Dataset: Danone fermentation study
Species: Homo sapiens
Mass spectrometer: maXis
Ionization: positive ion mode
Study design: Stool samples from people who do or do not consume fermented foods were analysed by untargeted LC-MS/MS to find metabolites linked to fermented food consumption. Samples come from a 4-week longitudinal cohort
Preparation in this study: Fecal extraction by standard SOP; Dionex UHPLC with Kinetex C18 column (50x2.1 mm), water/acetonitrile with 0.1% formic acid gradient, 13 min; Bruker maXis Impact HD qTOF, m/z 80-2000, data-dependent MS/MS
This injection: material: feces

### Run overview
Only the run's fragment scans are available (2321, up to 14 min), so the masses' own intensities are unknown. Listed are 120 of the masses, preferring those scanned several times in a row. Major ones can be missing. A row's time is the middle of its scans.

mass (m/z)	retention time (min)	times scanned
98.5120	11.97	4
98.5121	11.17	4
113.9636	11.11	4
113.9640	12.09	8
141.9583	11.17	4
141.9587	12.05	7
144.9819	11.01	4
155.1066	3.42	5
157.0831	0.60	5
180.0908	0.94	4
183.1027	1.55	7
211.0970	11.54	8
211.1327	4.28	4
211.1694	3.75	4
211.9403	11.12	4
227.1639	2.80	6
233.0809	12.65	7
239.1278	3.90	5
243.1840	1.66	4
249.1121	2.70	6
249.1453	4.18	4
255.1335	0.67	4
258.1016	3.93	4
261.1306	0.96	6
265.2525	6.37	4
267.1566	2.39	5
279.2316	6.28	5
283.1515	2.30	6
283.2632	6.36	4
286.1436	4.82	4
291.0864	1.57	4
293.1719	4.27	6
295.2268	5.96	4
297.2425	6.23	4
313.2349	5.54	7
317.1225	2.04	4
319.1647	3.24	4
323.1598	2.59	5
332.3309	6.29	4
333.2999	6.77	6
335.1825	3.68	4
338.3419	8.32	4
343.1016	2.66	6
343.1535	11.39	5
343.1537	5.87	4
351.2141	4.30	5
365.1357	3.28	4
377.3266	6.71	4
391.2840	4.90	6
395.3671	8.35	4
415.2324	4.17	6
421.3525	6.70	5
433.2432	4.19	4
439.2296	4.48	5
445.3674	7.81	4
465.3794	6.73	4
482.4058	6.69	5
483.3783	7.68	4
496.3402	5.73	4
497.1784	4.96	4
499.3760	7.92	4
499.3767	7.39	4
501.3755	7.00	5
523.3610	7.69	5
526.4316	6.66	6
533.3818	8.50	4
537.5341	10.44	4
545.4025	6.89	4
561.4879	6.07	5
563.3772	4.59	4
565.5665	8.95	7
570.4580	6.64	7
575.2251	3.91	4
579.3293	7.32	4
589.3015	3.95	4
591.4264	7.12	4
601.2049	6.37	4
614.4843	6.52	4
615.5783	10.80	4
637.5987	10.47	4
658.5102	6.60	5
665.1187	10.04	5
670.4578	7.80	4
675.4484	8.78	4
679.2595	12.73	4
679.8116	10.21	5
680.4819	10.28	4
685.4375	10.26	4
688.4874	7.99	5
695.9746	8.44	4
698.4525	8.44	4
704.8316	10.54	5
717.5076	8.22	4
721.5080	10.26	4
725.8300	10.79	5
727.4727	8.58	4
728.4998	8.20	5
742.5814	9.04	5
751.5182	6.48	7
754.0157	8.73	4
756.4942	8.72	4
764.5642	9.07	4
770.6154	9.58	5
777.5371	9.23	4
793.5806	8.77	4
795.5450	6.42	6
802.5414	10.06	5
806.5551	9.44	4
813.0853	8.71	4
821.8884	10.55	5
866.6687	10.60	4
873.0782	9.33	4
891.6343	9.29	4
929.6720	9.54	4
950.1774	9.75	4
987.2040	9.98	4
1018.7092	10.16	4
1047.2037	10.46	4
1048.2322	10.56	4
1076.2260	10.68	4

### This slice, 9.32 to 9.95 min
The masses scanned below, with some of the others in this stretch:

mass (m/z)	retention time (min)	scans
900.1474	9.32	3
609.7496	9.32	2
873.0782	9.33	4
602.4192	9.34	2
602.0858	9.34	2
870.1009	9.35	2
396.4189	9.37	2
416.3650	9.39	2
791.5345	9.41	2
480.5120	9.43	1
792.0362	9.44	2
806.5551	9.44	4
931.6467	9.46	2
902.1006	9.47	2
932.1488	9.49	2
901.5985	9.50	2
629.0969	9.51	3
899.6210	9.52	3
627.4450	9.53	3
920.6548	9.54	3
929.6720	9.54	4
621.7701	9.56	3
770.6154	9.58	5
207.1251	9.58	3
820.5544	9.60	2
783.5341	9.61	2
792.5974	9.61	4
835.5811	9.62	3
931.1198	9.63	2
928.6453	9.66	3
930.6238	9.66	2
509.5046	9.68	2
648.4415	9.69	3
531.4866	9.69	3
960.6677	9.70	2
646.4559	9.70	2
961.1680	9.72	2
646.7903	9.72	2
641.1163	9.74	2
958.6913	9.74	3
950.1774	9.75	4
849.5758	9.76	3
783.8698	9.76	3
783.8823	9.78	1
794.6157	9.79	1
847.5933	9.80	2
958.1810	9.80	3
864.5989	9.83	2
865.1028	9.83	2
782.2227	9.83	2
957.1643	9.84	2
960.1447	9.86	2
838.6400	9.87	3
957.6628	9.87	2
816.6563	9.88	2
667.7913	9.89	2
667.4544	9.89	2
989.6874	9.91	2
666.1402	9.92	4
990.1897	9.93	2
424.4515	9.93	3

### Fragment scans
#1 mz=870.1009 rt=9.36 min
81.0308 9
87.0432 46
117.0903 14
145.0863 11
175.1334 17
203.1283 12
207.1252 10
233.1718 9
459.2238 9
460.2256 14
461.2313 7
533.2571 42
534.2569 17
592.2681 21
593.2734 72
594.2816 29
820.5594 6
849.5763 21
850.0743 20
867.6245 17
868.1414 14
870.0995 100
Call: Fragments with one fitting formula: 145.0863 C7H13O3+, 87.0432 C4H7O2+. No confident formula. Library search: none.

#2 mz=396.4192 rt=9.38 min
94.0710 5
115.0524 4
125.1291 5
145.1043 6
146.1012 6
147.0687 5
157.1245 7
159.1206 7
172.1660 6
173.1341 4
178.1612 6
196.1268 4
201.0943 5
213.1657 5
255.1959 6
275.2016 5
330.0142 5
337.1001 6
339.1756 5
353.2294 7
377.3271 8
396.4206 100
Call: Ion formula probably C26H54NO+. This scan alone may not settle the call.

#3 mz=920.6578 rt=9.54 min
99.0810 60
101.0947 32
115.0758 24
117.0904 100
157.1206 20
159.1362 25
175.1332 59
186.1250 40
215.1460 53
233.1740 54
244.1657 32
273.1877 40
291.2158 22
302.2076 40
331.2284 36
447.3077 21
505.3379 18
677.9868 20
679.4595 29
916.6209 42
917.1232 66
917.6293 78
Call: Fragments with one fitting formula: 115.0758 C6H11O2+, 99.0810 C6H11O+. No confident formula. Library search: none.

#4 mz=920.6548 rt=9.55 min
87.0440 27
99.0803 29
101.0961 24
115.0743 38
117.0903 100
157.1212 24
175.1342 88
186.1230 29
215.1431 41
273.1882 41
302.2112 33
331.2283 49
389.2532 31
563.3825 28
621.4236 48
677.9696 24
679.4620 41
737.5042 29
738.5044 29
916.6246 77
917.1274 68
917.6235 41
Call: Fragments with one fitting formula: 87.0440 C4H7O2+. No confident formula. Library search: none.

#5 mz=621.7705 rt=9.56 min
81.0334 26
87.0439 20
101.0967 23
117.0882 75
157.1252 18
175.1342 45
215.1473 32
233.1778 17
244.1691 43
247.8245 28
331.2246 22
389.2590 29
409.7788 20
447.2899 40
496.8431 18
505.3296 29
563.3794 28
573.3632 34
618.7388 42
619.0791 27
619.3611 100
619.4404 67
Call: Fragments with one fitting formula: 101.0967 C6H13O+, 87.0439 C4H7O2+. No confident formula. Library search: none.

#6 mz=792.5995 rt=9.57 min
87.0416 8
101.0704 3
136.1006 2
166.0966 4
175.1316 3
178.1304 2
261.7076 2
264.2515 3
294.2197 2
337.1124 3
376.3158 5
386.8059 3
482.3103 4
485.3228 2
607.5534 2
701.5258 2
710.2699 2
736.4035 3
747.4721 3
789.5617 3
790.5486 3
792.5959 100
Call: Ion formula probably C44H83NNaO9+. Another ion of the same compound would help confirm this.

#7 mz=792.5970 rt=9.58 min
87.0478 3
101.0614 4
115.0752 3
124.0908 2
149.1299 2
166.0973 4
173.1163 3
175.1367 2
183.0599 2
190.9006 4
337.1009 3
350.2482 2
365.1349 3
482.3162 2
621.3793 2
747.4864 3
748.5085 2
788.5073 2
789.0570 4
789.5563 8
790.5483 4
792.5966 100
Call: Ion formula probably C44H83NNaO9+. Another ion of the same compound would help confirm this.

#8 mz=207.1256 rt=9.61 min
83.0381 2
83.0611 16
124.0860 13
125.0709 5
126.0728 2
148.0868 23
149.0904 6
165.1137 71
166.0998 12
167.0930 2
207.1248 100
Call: Likely formula C10H14N4O ([M+H]+, ion C10H15N4O+).
Annotated peaks: 207.1248 C10H15N4O+ (precursor); 165.1137 C8H13N4+; 148.0868 C8H10N3+; 125.0709 C6H9N2O+; 124.0860 C6H10N3+; 83.0611 C4H7N2+

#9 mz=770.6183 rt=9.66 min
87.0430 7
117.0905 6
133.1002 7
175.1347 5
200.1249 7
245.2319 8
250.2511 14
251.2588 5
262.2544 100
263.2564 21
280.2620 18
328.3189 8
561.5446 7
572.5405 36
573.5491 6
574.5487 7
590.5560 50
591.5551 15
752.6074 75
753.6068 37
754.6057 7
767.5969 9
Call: Likely formula C44H83NO9 ([M+H]+, ion C44H84NO9+). This scan alone may not settle the call.
Annotated peaks: 752.6074 C44H82NO8+; 572.5405 C38H70NO2+; 280.2620 C18H34NO+; 262.2544 C18H32N+; 117.0905 C6H13O2+

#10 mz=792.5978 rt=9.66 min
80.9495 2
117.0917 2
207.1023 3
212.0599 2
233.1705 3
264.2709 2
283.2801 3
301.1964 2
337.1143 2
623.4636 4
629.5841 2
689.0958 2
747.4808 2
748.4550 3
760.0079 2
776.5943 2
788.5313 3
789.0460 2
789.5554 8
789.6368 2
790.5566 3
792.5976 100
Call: Comes out with scan 9, and together they fit one molecule, C44H83NO9, as [M+H]+ there and [M+Na]+ here. So this ion is probably C44H83NNaO9+.

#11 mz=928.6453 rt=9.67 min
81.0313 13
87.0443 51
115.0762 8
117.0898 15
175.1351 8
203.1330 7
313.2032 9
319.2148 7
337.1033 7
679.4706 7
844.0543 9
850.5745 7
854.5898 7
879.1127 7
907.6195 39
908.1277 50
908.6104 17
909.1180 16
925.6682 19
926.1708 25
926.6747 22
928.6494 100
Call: Fragments with one fitting formula: 115.0762 C6H11O2+, 87.0443 C4H7O2+. No confident formula. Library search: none.

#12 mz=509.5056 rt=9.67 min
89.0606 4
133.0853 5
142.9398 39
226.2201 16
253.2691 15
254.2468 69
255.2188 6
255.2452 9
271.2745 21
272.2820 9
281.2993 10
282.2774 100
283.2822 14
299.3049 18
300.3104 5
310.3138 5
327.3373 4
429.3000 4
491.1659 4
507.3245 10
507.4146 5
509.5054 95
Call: Composition C32H65N2O2+; not identified further. This scan alone may not settle the call.

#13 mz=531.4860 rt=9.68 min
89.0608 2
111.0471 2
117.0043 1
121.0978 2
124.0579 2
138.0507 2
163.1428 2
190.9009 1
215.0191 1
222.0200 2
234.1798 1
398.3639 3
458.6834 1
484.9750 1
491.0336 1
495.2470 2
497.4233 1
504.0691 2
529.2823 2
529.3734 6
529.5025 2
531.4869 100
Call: Ion formula probably C32H64N2NaO2+. Another ion of the same compound would help confirm this.

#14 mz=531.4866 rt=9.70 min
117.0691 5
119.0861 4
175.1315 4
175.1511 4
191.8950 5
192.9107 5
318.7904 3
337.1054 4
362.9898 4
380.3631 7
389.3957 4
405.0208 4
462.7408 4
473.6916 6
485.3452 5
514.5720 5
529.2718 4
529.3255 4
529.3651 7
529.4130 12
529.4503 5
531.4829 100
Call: Composition C32H64N2NaO2+; not identified further. Another ion of the same compound would help confirm this.

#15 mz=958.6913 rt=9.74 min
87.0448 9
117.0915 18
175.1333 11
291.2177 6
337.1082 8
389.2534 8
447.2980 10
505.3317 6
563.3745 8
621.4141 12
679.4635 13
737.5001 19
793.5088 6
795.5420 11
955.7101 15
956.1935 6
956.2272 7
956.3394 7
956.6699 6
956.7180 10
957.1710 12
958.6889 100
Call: Fragments with one fitting formula: 117.0915 C6H13O2+, 87.0448 C4H7O2+. No confident formula. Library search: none.

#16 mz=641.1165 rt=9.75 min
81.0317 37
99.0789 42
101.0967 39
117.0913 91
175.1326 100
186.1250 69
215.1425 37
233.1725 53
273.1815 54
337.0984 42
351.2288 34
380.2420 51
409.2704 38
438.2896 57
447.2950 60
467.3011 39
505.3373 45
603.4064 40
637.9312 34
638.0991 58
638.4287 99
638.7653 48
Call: Ion formula probably C30H25O16+. This scan alone may not settle the call. Some main peaks are unassigned, so the spectrum may be mixed.

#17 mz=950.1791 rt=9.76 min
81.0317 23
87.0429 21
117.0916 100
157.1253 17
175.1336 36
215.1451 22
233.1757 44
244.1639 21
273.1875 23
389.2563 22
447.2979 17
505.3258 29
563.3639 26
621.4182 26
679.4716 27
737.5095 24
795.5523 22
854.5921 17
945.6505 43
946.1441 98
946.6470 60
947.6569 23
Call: Fragments with one fitting formula: 117.0916 C6H13O2+. No confident formula. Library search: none.

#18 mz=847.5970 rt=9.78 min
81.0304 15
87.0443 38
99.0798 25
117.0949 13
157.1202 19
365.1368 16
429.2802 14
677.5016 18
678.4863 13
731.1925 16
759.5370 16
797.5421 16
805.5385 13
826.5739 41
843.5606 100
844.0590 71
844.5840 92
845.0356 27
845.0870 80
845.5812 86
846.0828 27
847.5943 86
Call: Fragments with one fitting formula: 87.0443 C4H7O2+. No confident formula. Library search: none.

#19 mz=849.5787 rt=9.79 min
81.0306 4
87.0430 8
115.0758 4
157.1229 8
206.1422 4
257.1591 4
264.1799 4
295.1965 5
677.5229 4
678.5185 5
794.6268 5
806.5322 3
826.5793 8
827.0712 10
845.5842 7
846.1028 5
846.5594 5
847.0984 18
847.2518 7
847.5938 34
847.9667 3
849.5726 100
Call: Fragments with one fitting formula: 157.1229 C9H17O2+, 115.0758 C6H11O2+. No confident formula. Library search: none.

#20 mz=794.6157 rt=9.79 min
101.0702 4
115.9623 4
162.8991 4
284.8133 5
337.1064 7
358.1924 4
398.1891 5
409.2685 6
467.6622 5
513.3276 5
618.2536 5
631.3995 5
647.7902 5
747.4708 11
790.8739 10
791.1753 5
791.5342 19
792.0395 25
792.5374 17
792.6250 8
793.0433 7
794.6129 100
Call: Fragments with one fitting formula: 101.0702 C4H9N2O+. No confident formula. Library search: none.

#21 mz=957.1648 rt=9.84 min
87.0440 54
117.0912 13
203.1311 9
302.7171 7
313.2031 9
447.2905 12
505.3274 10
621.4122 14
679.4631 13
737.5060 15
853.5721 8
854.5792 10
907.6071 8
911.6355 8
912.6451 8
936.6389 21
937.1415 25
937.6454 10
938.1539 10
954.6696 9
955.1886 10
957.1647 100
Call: Fragments with one fitting formula: 117.0912 C6H13O2+, 87.0440 C4H7O2+. No confident formula. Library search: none.

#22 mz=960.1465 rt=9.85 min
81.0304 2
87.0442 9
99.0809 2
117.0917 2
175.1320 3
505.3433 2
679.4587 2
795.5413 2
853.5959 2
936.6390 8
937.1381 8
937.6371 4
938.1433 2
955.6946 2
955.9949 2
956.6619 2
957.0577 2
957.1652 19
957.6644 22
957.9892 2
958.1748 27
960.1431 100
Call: Fragments with one fitting formula: 117.0917 C6H13O2+, 99.0809 C6H11O+, 87.0442 C4H7O2+. No confident formula. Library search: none.

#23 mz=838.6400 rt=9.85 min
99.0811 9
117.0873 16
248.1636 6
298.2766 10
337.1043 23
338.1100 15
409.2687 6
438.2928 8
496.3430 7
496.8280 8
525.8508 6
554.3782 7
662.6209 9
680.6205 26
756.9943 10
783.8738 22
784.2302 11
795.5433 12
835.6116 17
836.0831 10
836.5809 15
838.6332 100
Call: Ion formula probably C46H89NNaO10+. Another ion of the same compound would help confirm this.

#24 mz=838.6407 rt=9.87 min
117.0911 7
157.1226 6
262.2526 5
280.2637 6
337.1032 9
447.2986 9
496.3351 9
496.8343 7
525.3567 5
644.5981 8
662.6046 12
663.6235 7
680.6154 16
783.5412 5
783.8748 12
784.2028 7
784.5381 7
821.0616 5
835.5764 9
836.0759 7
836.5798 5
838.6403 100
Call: Tentatively the lipid HexCer 40:1;O4 (C46H89NO10, [M+Na]+). Another ion of the same compound would help confirm this.
Annotated peaks: 838.6403 C46H89NNaO10+ (precursor); 663.6235 C41H84NaO4+; 662.6046 C40H81NNaO4+; 447.2986 C26H41NO5+•; 280.2637 C18H34NO+; 262.2526 C18H32N+; 157.1226 C9H17O2+; 117.0911 C6H13O2+

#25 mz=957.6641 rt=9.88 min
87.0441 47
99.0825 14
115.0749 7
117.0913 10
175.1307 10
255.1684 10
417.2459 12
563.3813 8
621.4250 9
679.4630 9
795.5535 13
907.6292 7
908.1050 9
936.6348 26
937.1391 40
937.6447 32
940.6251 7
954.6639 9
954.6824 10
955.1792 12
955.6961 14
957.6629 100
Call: Fragments with one fitting formula: 117.0913 C6H13O2+, 87.0441 C4H7O2+. No confident formula. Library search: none.

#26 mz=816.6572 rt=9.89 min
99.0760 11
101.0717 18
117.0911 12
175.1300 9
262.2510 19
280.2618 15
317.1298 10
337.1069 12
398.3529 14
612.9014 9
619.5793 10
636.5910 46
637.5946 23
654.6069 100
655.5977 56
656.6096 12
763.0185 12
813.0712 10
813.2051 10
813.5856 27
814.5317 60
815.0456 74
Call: Elutes with scan 24, and together they fit one molecule, C46H89NO10, as [M+Na]+ there and [M+H]+ here. Likely the lipid HexCer 40:1;O4 (C46H89NO10, [M+H]+).

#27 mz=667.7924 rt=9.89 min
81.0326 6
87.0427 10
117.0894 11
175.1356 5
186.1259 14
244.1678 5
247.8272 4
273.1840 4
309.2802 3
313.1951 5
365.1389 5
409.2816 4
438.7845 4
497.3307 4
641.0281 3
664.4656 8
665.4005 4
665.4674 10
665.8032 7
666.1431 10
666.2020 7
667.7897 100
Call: Reads as inorganic or metal-containing ion. This scan alone may not settle the call.

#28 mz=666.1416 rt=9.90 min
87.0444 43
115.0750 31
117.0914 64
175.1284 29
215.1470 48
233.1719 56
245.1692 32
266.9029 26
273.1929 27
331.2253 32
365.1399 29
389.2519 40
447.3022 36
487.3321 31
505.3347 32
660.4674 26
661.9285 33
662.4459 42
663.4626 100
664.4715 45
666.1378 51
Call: Reads as inorganic or metal-containing ion. This scan alone may not settle the call.

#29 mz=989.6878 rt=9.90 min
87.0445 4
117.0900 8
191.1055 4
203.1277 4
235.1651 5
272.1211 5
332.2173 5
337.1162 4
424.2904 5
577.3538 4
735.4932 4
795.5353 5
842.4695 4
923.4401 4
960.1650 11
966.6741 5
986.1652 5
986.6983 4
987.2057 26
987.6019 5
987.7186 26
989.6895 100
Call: Fragments with one fitting formula: 87.0445 C4H7O2+. No confident formula. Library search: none.

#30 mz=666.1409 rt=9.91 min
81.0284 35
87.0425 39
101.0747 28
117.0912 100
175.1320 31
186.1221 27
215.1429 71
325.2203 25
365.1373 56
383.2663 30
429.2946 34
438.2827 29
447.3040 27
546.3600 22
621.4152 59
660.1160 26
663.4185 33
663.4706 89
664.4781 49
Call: Reads as inorganic or metal-containing ion. This scan alone may not settle the call.

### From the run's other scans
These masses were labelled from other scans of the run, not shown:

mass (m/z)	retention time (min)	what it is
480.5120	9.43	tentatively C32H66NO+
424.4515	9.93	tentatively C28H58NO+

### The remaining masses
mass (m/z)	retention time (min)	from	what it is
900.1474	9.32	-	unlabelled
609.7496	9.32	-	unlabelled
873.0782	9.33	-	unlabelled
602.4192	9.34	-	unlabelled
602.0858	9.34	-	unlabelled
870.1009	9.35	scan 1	unlabelled
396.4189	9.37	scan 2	tentatively C26H54NO+
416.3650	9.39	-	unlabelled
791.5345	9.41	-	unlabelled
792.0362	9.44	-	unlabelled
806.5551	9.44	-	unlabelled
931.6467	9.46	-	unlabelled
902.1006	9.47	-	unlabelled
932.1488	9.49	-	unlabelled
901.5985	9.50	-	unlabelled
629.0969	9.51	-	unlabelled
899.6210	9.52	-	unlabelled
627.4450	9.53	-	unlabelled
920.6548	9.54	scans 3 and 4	unlabelled
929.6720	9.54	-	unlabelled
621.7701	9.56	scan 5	unlabelled
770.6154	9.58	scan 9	probably C44H83NO9 [M+H]+
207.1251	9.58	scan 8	probably C10H14N4O [M+H]+
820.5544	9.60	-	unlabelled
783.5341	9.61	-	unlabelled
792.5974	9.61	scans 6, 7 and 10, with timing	probably [M+Na]+ of the molecule that gives 770.6154 (C44H83NO9)
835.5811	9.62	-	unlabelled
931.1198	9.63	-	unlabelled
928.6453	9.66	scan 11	unlabelled
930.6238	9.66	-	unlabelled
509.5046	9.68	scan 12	probably C32H65N2O2+
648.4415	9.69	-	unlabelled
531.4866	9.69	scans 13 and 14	tentatively C32H64N2NaO2+
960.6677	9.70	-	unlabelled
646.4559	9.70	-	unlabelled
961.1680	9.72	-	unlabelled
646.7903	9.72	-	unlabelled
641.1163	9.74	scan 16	tentatively C30H25O16+ (the spectrum may be mixed)
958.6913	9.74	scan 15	unlabelled
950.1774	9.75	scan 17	unlabelled
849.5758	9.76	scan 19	unlabelled
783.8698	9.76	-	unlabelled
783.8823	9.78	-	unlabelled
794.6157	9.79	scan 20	unlabelled
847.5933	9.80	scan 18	unlabelled
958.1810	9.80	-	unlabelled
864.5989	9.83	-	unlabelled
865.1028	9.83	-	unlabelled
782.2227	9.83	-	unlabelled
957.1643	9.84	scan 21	unlabelled
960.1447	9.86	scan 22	unlabelled
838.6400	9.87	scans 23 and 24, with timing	probably [M+Na]+ of the molecule that gives 816.6563 (likely HexCer 40:1;O4)
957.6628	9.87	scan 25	unlabelled
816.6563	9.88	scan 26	likely HexCer 40:1;O4, C46H89NO10 [M+H]+
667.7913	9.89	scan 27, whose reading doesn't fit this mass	unlabelled
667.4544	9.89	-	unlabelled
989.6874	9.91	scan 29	unlabelled
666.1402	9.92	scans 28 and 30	probably an inorganic or metal-containing ion
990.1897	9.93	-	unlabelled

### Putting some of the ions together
- At 9.58 min, 2 masses probably come from one molecule, C44H83NO9: 770.6154 [M+H]+ and 792.5974 [M+Na]+.
- At 9.88 min, 2 masses probably come from one molecule, likely HexCer 40:1;O4 (C46H89NO10): 816.6563 [M+H]+ and 838.6400 [M+Na]+.